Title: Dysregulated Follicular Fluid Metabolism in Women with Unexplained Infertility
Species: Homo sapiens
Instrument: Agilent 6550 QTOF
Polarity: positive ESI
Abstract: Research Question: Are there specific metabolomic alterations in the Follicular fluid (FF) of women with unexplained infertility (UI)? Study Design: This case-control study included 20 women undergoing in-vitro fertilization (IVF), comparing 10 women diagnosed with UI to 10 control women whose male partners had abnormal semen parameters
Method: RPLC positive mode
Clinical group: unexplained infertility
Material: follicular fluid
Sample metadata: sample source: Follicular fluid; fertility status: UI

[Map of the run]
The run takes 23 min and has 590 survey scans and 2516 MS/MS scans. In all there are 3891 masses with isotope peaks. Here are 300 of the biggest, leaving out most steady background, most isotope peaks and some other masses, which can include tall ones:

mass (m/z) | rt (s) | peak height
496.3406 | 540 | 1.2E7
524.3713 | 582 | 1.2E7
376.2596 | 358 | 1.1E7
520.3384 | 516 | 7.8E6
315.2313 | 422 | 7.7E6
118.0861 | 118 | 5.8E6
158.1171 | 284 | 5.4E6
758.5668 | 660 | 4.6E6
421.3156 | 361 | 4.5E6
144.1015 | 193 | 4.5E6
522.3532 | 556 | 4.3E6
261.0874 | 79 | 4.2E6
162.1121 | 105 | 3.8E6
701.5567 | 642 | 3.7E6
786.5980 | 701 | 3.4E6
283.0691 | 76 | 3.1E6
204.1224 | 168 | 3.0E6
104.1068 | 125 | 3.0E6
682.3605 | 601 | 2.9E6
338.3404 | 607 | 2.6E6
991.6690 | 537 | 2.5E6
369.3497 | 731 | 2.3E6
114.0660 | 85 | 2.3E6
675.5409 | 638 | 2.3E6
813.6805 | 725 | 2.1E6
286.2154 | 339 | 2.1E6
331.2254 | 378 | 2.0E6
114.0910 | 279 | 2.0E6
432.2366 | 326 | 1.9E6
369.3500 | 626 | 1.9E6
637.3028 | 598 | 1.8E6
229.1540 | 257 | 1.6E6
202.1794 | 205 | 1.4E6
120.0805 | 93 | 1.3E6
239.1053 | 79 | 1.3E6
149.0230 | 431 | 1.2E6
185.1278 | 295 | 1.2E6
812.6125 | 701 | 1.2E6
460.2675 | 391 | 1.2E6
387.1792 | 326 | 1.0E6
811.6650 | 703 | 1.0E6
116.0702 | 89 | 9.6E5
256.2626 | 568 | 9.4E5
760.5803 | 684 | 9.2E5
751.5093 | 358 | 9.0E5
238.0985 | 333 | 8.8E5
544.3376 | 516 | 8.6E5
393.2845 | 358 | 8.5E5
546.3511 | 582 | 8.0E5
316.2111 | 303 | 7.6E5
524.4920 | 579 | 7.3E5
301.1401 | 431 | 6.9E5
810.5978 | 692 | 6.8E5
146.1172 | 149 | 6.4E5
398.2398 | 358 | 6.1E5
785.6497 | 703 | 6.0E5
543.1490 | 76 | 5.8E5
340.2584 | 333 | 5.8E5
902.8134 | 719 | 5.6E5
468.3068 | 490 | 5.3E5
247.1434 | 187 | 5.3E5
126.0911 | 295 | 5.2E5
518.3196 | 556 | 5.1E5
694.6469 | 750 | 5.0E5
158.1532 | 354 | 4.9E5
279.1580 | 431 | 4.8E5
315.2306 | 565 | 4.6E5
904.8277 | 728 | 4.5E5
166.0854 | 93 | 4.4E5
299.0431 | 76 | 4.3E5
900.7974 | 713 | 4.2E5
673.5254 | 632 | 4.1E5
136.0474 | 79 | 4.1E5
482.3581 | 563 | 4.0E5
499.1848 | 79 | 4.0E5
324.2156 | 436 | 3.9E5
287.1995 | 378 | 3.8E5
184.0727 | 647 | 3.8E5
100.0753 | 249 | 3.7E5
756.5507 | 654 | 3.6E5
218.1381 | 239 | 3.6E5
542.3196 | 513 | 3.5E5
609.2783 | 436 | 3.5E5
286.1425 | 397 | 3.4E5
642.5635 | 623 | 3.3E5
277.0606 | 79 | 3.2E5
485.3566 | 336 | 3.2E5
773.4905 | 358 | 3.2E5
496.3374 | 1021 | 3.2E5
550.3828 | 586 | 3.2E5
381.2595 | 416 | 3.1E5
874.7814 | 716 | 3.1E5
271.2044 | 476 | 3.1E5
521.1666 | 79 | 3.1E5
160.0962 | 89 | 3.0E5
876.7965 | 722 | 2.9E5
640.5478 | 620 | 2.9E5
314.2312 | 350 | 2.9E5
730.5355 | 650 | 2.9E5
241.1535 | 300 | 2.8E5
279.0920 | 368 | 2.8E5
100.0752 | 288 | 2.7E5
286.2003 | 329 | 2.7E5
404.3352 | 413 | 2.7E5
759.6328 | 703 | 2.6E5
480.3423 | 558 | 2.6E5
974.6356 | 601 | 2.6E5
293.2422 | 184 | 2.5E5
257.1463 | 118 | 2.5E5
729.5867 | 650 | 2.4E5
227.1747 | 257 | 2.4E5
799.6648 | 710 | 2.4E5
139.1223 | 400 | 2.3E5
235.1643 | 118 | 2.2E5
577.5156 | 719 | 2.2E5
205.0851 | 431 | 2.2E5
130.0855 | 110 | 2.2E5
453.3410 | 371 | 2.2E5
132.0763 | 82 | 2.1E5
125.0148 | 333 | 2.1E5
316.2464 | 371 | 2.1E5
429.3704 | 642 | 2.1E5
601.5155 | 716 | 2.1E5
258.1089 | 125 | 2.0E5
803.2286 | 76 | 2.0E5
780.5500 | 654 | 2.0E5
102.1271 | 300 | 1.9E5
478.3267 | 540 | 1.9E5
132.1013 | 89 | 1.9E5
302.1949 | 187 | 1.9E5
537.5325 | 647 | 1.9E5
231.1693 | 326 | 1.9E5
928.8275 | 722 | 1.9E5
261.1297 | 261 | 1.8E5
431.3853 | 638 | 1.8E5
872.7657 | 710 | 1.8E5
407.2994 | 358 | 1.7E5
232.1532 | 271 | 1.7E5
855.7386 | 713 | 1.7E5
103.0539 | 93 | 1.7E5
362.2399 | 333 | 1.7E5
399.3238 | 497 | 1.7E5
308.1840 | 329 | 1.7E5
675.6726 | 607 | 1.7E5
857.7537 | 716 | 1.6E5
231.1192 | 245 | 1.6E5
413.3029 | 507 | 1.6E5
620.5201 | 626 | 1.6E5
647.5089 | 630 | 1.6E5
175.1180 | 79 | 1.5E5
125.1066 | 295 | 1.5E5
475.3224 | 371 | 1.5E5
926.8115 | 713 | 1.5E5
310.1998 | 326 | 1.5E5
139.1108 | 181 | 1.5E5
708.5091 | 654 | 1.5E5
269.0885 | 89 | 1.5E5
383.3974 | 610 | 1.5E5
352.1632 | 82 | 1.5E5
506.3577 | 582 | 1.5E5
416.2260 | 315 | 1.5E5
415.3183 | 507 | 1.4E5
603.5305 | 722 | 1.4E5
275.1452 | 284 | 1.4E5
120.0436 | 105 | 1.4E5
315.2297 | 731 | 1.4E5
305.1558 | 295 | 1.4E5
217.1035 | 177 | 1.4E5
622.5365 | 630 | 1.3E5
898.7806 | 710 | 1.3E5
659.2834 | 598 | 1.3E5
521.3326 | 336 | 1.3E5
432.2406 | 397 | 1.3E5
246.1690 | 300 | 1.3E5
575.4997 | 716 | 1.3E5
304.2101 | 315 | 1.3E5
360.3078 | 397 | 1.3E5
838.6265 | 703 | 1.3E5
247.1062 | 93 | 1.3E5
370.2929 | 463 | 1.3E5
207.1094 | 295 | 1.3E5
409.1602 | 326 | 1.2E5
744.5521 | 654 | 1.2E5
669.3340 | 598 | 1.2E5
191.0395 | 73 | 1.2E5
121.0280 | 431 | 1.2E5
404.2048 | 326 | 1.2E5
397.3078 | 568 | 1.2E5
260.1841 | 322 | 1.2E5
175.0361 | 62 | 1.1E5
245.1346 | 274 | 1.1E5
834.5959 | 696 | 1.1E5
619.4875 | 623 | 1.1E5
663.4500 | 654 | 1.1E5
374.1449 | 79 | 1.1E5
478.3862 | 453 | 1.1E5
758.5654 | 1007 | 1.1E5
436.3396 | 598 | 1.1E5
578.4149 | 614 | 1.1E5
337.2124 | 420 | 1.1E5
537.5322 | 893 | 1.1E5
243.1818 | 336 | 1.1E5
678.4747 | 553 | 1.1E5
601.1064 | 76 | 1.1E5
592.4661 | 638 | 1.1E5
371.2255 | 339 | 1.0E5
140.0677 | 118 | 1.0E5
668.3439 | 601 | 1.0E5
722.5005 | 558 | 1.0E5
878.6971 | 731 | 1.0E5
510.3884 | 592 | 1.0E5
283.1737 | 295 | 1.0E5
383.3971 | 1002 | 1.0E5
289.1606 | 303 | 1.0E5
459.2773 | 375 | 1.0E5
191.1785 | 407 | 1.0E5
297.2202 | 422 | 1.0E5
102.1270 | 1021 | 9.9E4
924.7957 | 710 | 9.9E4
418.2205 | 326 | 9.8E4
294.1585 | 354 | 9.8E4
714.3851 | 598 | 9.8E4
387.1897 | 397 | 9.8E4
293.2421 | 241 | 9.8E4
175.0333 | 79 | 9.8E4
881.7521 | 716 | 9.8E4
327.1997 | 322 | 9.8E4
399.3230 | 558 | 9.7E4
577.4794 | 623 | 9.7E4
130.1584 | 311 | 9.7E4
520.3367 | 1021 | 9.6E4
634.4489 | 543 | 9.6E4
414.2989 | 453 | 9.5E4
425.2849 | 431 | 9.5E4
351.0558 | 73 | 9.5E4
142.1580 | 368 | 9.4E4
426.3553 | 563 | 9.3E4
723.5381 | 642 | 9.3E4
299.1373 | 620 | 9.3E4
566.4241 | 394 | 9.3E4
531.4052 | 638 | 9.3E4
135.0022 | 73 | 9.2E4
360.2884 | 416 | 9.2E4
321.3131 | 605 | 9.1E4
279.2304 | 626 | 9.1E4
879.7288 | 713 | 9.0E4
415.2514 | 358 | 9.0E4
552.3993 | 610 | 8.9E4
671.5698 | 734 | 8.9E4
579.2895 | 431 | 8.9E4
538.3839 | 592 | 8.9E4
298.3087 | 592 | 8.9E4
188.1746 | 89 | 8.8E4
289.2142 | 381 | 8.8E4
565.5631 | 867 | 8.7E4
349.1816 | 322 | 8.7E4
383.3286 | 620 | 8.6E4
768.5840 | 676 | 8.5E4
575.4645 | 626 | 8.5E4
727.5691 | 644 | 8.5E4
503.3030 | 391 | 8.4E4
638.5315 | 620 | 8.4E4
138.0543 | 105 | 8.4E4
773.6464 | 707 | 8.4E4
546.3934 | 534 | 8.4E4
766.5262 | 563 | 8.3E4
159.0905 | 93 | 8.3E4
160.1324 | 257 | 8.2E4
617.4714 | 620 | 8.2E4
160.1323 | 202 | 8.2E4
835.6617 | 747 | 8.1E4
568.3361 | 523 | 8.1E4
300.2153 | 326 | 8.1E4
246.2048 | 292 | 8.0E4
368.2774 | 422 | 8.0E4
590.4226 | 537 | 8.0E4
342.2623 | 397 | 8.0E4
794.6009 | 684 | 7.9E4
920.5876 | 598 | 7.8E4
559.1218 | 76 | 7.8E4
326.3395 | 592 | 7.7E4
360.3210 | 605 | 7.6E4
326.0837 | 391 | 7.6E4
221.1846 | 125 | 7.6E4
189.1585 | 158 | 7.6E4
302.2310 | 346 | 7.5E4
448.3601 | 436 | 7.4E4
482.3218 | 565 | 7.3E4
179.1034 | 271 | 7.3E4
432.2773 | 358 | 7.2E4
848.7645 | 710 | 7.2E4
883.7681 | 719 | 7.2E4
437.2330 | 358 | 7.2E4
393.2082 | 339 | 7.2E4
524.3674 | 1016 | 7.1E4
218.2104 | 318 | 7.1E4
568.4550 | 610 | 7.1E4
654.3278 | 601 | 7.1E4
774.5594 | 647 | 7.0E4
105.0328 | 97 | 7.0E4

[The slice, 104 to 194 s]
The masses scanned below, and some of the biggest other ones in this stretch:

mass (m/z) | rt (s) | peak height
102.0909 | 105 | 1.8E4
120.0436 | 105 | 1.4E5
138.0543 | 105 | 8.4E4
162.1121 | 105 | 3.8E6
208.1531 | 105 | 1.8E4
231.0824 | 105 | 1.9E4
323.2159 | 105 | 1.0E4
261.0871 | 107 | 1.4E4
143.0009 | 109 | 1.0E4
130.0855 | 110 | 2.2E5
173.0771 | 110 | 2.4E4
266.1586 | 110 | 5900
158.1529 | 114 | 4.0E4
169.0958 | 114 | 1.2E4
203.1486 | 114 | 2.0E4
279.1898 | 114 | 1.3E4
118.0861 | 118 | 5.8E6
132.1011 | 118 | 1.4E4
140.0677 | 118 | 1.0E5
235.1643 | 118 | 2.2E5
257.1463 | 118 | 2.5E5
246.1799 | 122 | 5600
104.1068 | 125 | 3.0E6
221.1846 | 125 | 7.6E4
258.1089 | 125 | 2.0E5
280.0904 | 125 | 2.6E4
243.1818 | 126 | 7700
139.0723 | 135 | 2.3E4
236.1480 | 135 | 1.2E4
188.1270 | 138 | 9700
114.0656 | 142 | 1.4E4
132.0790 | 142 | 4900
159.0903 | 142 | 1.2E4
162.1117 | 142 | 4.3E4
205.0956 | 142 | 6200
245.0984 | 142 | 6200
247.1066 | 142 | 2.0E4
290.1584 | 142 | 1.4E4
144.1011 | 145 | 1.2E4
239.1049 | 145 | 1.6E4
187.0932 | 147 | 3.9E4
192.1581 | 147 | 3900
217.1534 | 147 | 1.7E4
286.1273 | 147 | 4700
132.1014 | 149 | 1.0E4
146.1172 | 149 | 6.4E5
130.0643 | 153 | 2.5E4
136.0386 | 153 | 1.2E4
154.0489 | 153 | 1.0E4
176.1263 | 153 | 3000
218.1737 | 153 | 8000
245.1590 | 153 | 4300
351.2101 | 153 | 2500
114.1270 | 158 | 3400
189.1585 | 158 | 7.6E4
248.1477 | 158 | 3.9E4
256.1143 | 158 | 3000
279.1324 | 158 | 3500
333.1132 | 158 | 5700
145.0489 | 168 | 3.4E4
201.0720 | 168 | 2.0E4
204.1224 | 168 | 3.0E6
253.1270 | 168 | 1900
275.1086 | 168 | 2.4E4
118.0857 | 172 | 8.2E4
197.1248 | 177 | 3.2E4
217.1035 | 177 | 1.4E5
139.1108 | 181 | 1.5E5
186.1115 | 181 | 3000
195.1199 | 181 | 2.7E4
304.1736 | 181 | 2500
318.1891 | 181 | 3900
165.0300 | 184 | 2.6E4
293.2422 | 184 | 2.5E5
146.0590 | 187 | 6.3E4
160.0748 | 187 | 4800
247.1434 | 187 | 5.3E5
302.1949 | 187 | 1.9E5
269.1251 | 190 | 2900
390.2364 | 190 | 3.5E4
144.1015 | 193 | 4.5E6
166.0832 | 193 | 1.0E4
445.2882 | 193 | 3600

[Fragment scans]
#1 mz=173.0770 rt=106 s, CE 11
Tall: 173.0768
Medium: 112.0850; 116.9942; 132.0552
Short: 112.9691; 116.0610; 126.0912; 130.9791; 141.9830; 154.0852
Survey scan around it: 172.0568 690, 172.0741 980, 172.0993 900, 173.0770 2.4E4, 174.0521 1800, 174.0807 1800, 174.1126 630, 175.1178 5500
No annotation.

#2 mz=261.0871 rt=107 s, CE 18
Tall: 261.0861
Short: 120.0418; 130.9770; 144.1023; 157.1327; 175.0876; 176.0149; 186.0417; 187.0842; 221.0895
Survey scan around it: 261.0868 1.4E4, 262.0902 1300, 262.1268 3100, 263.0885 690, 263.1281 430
[M+Na]+ of C8H18N2O4S, probably 4-(2-Hydroxyethyl)-1-piperazineethanesulfonic acid, O=S(=O)(O)CCN1CCN(CCO)CC1. Likely class: Diazinanes. Another ion of the same compound would help confirm this.
Peaks:
130.9770 C2H4NaO3S+ loss of C6H14N2O
157.1327 C8H17N2O+ (piece *CCN1CCN(CCO)CC1)
261.0861 C8H18N2NaO4S+ (precursor)

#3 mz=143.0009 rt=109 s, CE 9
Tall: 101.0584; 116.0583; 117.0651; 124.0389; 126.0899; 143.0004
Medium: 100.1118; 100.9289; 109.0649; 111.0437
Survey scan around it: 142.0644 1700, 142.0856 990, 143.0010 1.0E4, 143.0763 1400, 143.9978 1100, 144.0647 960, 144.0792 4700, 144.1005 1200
Not annotated.

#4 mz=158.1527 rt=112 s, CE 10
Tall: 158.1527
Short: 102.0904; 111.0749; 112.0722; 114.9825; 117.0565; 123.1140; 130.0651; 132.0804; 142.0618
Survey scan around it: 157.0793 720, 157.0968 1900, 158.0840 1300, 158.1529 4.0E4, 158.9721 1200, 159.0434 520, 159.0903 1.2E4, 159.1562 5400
Tentative composition C9H20NO+. A better scan would help confirm this.

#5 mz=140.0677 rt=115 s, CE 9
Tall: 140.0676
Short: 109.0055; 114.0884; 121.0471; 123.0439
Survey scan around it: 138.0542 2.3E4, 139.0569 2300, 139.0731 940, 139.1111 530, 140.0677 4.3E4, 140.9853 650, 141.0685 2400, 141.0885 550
Tentative composition C5H11NNaO2+. Another ion of the same compound would help confirm this.

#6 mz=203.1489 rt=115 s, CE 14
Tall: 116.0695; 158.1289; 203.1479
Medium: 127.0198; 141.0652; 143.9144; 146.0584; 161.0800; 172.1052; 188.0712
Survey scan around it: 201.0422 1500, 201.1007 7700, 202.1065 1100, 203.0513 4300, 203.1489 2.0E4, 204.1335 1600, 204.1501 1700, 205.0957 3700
Tentative composition C8H19N4O2+. A better scan would help confirm this.

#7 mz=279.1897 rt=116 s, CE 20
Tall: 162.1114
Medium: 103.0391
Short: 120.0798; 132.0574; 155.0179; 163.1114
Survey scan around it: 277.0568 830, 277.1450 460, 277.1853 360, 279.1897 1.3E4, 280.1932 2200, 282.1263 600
Candidate ion formulas, none certain: C12H27N2O5+ 0.21. Low-mass fragments fit 162.1114 C7H16NO3+.

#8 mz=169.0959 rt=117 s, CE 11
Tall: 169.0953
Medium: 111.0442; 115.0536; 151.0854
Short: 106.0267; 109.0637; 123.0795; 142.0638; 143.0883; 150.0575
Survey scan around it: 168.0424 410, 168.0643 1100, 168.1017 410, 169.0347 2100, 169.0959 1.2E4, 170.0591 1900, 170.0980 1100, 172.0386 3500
Tentative composition C8H13N2O2+.

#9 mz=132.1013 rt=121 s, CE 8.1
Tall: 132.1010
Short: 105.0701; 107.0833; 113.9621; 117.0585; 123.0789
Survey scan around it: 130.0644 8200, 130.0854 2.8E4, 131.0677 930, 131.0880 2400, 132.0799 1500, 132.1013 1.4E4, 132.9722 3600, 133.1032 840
Composition C6H14NO2+; not identified further.

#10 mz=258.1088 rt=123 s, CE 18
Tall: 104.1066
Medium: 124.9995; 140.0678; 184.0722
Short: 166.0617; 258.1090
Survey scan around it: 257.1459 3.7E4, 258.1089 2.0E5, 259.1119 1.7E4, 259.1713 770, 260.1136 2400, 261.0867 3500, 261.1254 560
Composition C8H21NO6P+; not identified further. Likely class: Glycerophospholipids.
Peaks:
104.1066 C5H14NO+ loss of C3H7O5P
124.9995 C2H6O4P+ loss of C6H15NO2
184.0722 C5H15NO4P+ loss of C3H6O2
258.1090 C8H21NO6P+ (precursor)

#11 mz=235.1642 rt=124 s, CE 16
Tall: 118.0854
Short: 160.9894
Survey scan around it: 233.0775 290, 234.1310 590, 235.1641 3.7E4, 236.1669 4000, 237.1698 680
Elutes with scan 5, and together they fit one molecule, C5H11NO2, as [M+Na]+ there and [2M+H]+ here. So this ion is probably C10H23N2O4+.
Peaks:
118.0854 C5H12NO2+ loss of C5H11NO2

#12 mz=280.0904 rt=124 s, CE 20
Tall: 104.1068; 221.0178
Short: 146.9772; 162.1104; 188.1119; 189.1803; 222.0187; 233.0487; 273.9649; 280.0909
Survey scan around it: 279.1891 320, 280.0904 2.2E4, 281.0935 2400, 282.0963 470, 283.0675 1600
Glycero-3-phosphocholine, C[N+](C)(C)CCOP(=O)([O-])OCC(O)CO; C8H20NO6P, [M+Na]+. No standard was run. Likely class: Glycerophospholipids.
Candidates for C8H20NO6P [M+Na]+, with the chance of each:
Glycero-3-phosphocholine, C[N+](C)(C)CCOP(=O)([O-])OCC(O)CO (95%)
something else (5%)
Peaks:
104.1068 C5H14NO+ choline
221.0178 C5H11NaO6P+ (piece *CCOP(=O)([O-])OCC(O)CO)
280.0909 C8H20NNaO6P+ (precursor)

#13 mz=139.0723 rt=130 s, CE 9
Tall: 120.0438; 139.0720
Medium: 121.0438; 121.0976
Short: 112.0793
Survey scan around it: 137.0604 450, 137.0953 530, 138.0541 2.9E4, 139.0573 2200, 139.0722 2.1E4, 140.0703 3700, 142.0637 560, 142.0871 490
Tentative composition C6H12NaO2+.

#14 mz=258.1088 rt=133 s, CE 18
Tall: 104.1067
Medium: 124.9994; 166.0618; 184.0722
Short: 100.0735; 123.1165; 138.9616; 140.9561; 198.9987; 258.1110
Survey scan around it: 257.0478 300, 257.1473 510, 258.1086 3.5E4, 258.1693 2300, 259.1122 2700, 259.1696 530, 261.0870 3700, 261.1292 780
Elutes with scan 12, and together they fit one molecule, C8H20NO6P, as [M+Na]+ there and [M+H]+ here. Putatively Glycero-3-phosphocholine (C8H20NO6P, [M+H]+): C[N+](C)(C)CCOP(=O)([O-])OCC(O)CO. Class: Lipids and lipid-like molecules > Glycerophospholipids.
Peaks:
104.1067 C5H14NO+ choline
124.9994 C2H6O4P+ loss of C6H15NO2
166.0618 C5H13NO3P+ (piece *P(=O)([O-])OCC[N+](C)(C)C)
184.0722 C5H15NO4P+ phosphocholine head group
258.1110 C8H21NO6P+ (precursor)

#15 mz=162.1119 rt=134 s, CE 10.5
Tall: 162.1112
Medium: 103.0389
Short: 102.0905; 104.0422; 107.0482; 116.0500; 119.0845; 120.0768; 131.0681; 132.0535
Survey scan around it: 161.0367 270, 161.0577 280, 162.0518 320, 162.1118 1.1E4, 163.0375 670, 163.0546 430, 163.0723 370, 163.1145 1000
Composition C7H16NO3+; not identified further.
Peaks:
102.0905 C5H12NO+ loss of C2H4O2
103.0389 C4H7O3+ loss of C3H9N
162.1112 C7H16NO3+ (precursor)

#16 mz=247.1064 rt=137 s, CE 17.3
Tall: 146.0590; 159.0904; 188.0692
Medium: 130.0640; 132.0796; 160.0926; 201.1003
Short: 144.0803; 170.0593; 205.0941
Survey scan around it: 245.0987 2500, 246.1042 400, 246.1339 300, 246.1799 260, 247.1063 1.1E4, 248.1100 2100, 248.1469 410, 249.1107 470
Neutral formula C13H14N2O3 ([M+H]+); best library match N-Acetyltryptophan, SMILES CC(=O)NC(Cc1c[nH]c2ccccc12)C(=O)O. Stereochemistry is not determined. Belongs to Carboxylic acids and derivatives.
Peaks:
130.0640 C9H8N+ indolylmethyl (quinolinium)
132.0796 C9H10N+ (piece *Cc1c[nH]c2ccccc12)
144.0803 C10H10N+ loss of C3H5NO3
146.0590 C9H8NO+ loss of C4H7NO2
159.0904 C10H11N2+ tryptophan immonium
170.0593 C11H8NO+ loss of C2H7NO2
188.0692 C11H10NO2+ (piece *C(Cc1c[nH]c2ccccc12)C(=O)O)
201.1003 C12H13N2O+ loss of CH2O2

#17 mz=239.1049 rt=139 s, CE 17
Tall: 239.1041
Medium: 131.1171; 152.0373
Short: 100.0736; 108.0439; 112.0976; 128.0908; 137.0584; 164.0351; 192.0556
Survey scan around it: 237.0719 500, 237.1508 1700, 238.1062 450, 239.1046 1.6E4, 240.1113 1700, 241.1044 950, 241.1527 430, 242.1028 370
[M+H]+ of C8H18N2O4S; best candidate, uncertain: 4-(2-Hydroxyethyl)-1-piperazineethanesulfonic acid, O=S(=O)(O)CCN1CCN(CCO)CC1. Likely class: Diazinanes.
Candidates for C8H18N2O4S [M+H]+, with the chance of each:
4-(2-Hydroxyethyl)-1-piperazineethanesulfonic acid, O=S(=O)(O)CCN1CCN(CCO)CC1 (58%)
something else (42%)
Peaks:
108.0439 C6H6NO+
131.1171 C6H15N2O+ loss of C2H4O3S
137.0584 C8H9O2+
152.0373 C4H10NO3S+ loss of C4H9NO
239.1041 C8H19N2O4S+ (precursor)

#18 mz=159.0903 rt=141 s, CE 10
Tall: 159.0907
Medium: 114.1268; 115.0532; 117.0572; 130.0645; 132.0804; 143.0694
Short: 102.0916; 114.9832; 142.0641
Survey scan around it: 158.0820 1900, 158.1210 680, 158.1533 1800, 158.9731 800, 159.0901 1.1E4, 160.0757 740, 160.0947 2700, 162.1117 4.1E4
Comes out with scan 16, which has this ion among its fragments, so it may be a piece broken off in the ion source. Without that clue: Composition C10H11N2+; not identified further. A better scan would help confirm this.
Candidates, with the chance of each:
1,2,3,4-tetrahydropyrrolo[2,3-b]indole, c1ccc2c3c([nH]c2c1)NCC3 as [M+H]+ (17%)
2-amino-1-(1H-indol-3-yl)ethanol, NCC(O)c1c[nH]c2ccccc12 as [M+H-H2O]+ (3%)
something else (80%)
Peaks:
115.0532 C9H7+ loss of CH4N2
117.0572 C8H7N+•
130.0645 C9H8N+ loss of CH3N
132.0804 C9H10N+ loss of HCN
142.0641 C10H8N+ loss of NH3
159.0907 C10H11N2+ (precursor)

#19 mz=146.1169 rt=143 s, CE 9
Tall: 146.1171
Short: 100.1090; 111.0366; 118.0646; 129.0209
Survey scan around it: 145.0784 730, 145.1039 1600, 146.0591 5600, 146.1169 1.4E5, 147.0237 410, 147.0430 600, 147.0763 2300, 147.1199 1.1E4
Composition C7H16NO2+; not identified further.

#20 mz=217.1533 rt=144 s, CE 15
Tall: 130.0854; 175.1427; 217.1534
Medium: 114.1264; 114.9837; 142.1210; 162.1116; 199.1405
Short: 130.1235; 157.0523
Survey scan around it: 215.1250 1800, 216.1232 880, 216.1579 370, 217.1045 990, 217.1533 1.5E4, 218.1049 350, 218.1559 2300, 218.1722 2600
Composition C10H21N2O3+; not identified further. Likely class: Carboxylic acids and derivatives.
Candidates for C10H20N2O3 [M+H]+, with the chance of each:
N2-acetyl,N6,N6-dimethyllysine, CC(=O)NC(CCCCN(C)C)C(=O)O (21%)
CNCCCCCC(NC(C)=O)C(=O)O (in silico) (3%)
something else (76%)
Peaks:
114.1264 C7H16N+ loss of C3H5NO3
130.0854 C6H12NO2+ loss of C4H9NO
142.1210 C8H16NO+ loss of C2H5NO2
162.1116 C7H16NO3+ loss of C3H5N
175.1427 C8H19N2O2+ loss of C2H2O
217.1534 C10H21N2O3+ (precursor)

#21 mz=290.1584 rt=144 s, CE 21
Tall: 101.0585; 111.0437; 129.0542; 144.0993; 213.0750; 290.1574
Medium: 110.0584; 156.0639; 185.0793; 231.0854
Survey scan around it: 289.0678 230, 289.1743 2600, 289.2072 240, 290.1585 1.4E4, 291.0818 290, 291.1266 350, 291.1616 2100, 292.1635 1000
Tentative composition C13H24NO6+.
Peaks:
101.0585 C5H9O2+ loss of C8H15NO4
110.0584 C6H8NO+ loss of C7H16O5
111.0437 C6H7O2+ loss of C7H17NO4
129.0542 C6H9O3+ loss of C7H15NO3
156.0639 C7H10NO3+ loss of C6H14O3
185.0793 C9H13O4+ loss of C4H11NO2
213.0750 C10H13O5+
231.0854 C10H15O6+ loss of C3H9N
290.1574 C13H24NO6+ (precursor)

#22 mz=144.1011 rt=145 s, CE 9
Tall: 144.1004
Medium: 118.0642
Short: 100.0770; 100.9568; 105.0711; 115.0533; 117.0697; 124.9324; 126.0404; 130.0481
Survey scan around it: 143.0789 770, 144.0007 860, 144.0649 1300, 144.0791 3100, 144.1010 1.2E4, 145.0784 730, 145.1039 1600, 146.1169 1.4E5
Tentative composition C7H14NO2+.

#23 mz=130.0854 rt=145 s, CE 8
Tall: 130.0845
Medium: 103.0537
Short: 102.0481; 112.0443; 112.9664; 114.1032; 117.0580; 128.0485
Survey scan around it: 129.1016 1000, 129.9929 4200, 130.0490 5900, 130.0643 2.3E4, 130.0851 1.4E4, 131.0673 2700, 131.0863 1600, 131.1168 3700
Composition C6H12NO2+; not identified further. A better scan would help confirm this. The spectrum may be mixed.

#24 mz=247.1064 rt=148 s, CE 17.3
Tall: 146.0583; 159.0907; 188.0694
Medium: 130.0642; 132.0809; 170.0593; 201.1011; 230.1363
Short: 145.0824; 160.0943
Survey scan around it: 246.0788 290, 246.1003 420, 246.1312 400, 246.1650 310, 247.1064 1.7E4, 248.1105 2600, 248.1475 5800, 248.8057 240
Composition C13H15N2O3+; not identified further. Another ion of the same compound would help confirm this.
Peaks:
130.0642 C9H8N+ loss of C4H7NO3
132.0809 C9H10N+ loss of C4H5NO3
146.0583 C9H8NO+ loss of C4H7NO2
159.0907 C10H11N2+ loss of C3H4O3
170.0593 C11H8NO+ loss of C2H7NO2
188.0694 C11H10NO2+ loss of C2H5NO
201.1011 C12H13N2O+ loss of CH2O2

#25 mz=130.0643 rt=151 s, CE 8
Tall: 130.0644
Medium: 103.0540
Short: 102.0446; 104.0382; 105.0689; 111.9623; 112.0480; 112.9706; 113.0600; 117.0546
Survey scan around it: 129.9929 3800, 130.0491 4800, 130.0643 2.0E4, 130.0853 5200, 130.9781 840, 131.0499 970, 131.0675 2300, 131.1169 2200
Composition C9H8N+; not identified further.
Peaks:
103.0540 C8H7+ loss of HCN
130.0644 C9H8N+ (precursor)

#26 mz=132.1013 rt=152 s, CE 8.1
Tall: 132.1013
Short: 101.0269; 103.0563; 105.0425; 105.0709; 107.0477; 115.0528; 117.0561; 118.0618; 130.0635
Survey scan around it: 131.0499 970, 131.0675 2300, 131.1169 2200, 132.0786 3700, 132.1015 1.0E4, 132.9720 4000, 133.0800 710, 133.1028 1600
Tentative composition C6H14NO2+.

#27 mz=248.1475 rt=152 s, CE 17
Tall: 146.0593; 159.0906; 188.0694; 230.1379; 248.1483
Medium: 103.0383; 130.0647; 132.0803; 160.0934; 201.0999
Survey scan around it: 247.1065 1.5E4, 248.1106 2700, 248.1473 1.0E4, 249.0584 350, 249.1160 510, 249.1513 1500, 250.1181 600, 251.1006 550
Mass differences fit H2O to 230.1379. Low-mass fragments fit 159.0906 C10H11N2+, 132.0803 C9H10N+, 130.0647 C9H8N+, 103.0383 C4H7O3+.

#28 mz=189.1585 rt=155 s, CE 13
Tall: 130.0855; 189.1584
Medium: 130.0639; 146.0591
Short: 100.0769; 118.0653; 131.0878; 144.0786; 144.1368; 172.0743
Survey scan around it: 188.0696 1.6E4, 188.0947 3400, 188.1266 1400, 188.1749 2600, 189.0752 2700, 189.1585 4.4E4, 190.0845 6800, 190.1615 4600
Tentative composition C9H21N2O2+.
Peaks:
130.0855 C6H12NO2+ loss of C3H9N
144.1368 C8H18NO+ loss of CH3NO
189.1584 C9H21N2O2+ (precursor)

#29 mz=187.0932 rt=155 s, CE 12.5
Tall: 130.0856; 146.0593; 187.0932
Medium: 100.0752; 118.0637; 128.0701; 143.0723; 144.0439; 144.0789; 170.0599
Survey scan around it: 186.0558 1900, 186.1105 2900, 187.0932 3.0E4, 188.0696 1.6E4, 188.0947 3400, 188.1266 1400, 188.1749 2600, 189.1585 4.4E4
Low-mass fragments fit 130.0856 C6H12NO2+, 128.0701 C6H10NO2+.

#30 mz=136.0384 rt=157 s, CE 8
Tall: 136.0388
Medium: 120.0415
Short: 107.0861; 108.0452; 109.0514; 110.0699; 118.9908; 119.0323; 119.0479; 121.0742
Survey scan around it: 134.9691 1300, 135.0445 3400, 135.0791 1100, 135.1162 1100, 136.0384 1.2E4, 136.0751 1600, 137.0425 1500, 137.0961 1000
Composition C7H6NO2+; not identified further. A better scan would help confirm this.

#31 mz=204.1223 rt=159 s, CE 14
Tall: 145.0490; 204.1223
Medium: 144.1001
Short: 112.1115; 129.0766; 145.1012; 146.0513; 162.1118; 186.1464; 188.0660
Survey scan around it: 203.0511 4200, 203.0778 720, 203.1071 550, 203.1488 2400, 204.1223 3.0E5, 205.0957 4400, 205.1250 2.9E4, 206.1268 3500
Ion C9H18NO4+, likely [M]+ of C9H18NO4; structure open. A better scan would help confirm this.
Candidates for C9H18NO4 [M+H]+, with the chance of each:
Acetylcarnitine, CC(=O)OC(CC(=O)O)C[N+](C)(C)C (10%)
something else (90%)
Peaks:
112.1115 C7H14N+ loss of C2H4O4
144.1001 C7H14NO2+ loss of C2H4O2
145.0490 C6H9O4+ loss of C3H9N
162.1118 C7H16NO3+ loss of C2H2O
204.1223 C9H18NO4+ (precursor)

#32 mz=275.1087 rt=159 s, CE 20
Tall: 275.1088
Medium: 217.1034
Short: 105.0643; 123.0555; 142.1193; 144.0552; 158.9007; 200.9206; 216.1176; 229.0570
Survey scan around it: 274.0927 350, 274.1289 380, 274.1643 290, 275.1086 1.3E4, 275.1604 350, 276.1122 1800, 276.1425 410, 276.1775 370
No annotation.

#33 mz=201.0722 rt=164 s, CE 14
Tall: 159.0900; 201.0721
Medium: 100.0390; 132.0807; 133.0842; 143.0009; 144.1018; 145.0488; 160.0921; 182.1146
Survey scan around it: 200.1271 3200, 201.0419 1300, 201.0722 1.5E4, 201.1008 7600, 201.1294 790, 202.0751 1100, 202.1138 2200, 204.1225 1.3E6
Low-mass fragments fit 145.0488 C6H9O4+.

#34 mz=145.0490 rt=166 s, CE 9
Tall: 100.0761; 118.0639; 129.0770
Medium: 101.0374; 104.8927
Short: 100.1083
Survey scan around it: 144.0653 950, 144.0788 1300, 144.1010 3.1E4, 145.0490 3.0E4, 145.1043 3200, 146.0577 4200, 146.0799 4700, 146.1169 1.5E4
Elutes with scan 31, which has this ion among its fragments, so it may be a piece formed before the scan. From this scan alone: Tentative composition C6H9O4+.

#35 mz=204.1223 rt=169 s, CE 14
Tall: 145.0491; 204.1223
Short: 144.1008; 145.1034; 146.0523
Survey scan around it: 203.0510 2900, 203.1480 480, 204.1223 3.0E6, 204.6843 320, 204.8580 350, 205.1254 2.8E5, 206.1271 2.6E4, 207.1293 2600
Composition C9H18NO4+; not identified further.
Peaks:
144.1008 C7H14NO2+ loss of C2H4O2
145.0491 C6H9O4+ loss of C3H9N
204.1223 C9H18NO4+ (precursor)

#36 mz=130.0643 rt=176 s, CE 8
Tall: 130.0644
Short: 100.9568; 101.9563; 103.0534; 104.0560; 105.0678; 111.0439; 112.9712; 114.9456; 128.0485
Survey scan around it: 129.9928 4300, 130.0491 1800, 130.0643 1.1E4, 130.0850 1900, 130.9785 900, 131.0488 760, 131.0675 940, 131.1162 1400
Composition C9H8N+; not identified further.

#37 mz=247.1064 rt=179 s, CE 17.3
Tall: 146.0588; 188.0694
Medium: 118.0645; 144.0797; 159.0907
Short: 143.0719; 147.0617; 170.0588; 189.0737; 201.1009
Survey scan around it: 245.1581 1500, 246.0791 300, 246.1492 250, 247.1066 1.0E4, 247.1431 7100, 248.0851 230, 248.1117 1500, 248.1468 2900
Formula C13H14N2O3, ion [M+H]+. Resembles N-Acetyltryptophan (CC(=O)NC(Cc1c[nH]c2ccccc12)C(=O)O) but not peak for peak; possibly an isomer. Belongs to Organic acids and derivatives / Carboxylic acids and derivatives.
Peaks:
118.0645 C8H8N+ loss of C5H7NO3
144.0797 C10H10N+ loss of C3H5NO3
146.0588 C9H8NO+ loss of C4H7NO2
159.0907 C10H11N2+ loss of C3H4O3
170.0588 C11H8NO+ loss of C2H7NO2
188.0694 C11H10NO2+ loss of C2H5NO
201.1009 C12H13N2O+ loss of CH2O2

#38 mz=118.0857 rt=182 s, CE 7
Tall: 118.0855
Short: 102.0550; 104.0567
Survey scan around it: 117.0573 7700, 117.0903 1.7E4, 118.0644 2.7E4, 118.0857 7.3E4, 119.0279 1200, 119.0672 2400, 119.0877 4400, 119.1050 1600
Composition C5H12NO2+; not identified further. Possibly formed in the source.
Peaks:
102.0550 C4H8NO2+ loss of CH4
118.0855 C5H12NO2+ (precursor)

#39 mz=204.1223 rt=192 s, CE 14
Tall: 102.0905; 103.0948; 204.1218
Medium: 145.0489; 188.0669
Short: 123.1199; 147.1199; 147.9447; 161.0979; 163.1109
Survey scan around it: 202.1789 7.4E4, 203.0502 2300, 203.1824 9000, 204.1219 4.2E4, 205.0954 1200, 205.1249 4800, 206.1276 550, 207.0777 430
Tentative composition C9H18NO4+.

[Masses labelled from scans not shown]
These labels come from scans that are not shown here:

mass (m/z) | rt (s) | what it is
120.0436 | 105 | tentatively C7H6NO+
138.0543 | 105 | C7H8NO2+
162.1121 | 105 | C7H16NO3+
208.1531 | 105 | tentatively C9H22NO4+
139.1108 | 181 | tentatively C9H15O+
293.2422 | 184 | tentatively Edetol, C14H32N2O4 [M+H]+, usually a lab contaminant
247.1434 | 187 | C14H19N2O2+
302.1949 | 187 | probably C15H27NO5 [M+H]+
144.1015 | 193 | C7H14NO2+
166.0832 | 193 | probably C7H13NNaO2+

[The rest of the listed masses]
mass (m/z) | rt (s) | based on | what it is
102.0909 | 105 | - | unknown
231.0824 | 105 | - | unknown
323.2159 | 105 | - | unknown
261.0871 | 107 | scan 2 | likely 4-(2-Hydroxyethyl)-1-piperazineethanesulfonic acid, C8H18N2O4S [M+Na]+, usually a lab contaminant
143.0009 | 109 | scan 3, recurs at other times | unknown (perhaps background, or a peak's tail)
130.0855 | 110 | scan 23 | probably C6H12NO2+ (the spectrum may be mixed)
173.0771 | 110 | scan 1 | unknown
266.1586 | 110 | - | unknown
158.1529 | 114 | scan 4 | tentatively C9H20NO+
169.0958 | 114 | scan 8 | tentatively C8H13N2O2+
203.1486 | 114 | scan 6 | tentatively C8H19N4O2+
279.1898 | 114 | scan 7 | unknown
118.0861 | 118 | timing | probably [M+H]+ of the molecule that gives 140.0677 (tentatively C5H11NO2)
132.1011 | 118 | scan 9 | probably C6H14NO2+
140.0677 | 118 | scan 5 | tentatively C5H11NNaO2+, which with 118.0861, 235.1643 and 257.1463 fits [M+Na]+ of C5H11NO2
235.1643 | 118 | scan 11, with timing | probably [2M+H]+ of the molecule that gives 140.0677 (tentatively C5H11NO2)
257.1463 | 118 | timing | probably [2M+Na]+ of the molecule that gives 140.0677 (tentatively C5H11NO2)
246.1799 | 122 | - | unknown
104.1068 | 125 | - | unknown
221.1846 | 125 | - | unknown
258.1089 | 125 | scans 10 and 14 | putatively Glycero-3-phosphocholine, C8H20NO6P [M+H]+
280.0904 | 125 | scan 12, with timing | probably [M+Na]+ of the molecule that gives 258.1089 (putatively Glycero-3-phosphocholine)
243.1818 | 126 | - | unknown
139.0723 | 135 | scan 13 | tentatively C6H12NaO2+
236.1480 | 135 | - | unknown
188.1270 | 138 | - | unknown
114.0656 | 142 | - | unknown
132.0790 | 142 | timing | probably an in-source fragment of the molecule that gives 247.1066 (putatively N-Acetyltryptophan)
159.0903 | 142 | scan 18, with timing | C10H11N2+, probably an in-source fragment of the molecule that gives 247.1066 (putatively N-Acetyltryptophan)
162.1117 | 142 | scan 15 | C7H16NO3+
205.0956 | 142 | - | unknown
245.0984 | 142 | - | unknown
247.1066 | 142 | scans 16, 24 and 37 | putatively N-Acetyltryptophan, C13H14N2O3 [M+H]+
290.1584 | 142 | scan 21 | tentatively C13H24NO6+
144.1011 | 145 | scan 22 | tentatively C7H14NO2+
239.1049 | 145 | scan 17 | tentatively 4-(2-Hydroxyethyl)-1-piperazineethanesulfonic acid, C8H18N2O4S [M+H]+, usually a lab contaminant
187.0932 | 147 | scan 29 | unknown
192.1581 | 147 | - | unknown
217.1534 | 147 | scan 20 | C10H21N2O3+
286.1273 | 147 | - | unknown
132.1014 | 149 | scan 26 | tentatively C6H14NO2+
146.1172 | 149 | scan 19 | probably C7H16NO2+
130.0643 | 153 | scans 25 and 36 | C9H8N+
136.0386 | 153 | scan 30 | probably C7H6NO2+
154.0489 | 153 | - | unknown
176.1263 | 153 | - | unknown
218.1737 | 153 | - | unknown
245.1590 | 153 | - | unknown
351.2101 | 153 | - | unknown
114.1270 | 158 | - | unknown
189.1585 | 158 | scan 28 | tentatively C9H21N2O2+
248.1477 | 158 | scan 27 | unknown
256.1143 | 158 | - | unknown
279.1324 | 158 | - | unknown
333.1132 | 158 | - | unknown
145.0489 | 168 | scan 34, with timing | C6H9O4+, probably an in-source fragment of the molecule that gives 204.1224 (C9H18NO4)
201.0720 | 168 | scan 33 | unknown
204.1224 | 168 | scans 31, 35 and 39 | probably C9H18NO4 [M]+
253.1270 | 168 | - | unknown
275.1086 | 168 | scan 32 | unknown
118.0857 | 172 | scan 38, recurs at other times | probably C5H12NO2+ (perhaps background, or a peak's tail)
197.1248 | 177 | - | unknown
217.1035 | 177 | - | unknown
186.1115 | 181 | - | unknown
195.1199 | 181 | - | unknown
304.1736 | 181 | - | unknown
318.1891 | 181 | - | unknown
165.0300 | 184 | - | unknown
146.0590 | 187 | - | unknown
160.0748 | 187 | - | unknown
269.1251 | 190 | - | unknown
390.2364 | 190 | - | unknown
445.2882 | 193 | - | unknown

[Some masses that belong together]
- At 118 s, 4 masses probably come from one molecule, C5H11NO2: 140.0677 [M+Na]+, 118.0861 [M+H]+, 235.1643 [2M+H]+ and 257.1463 [2M+Na]+.
- At 125 s, 2 masses probably come from one molecule, putatively Glycero-3-phosphocholine (C8H20NO6P): 258.1089 [M+H]+ and 280.0904 [M+Na]+.
- At 142 s, 3 masses probably come from one molecule, putatively N-Acetyltryptophan (C13H14N2O3): 247.1066 [M+H]+, 132.0790 fragment and 159.0903 fragment.
- At 168 s, 2 masses probably come from one molecule, C9H18NO4: 204.1224 [M]+ and 145.0489 fragment.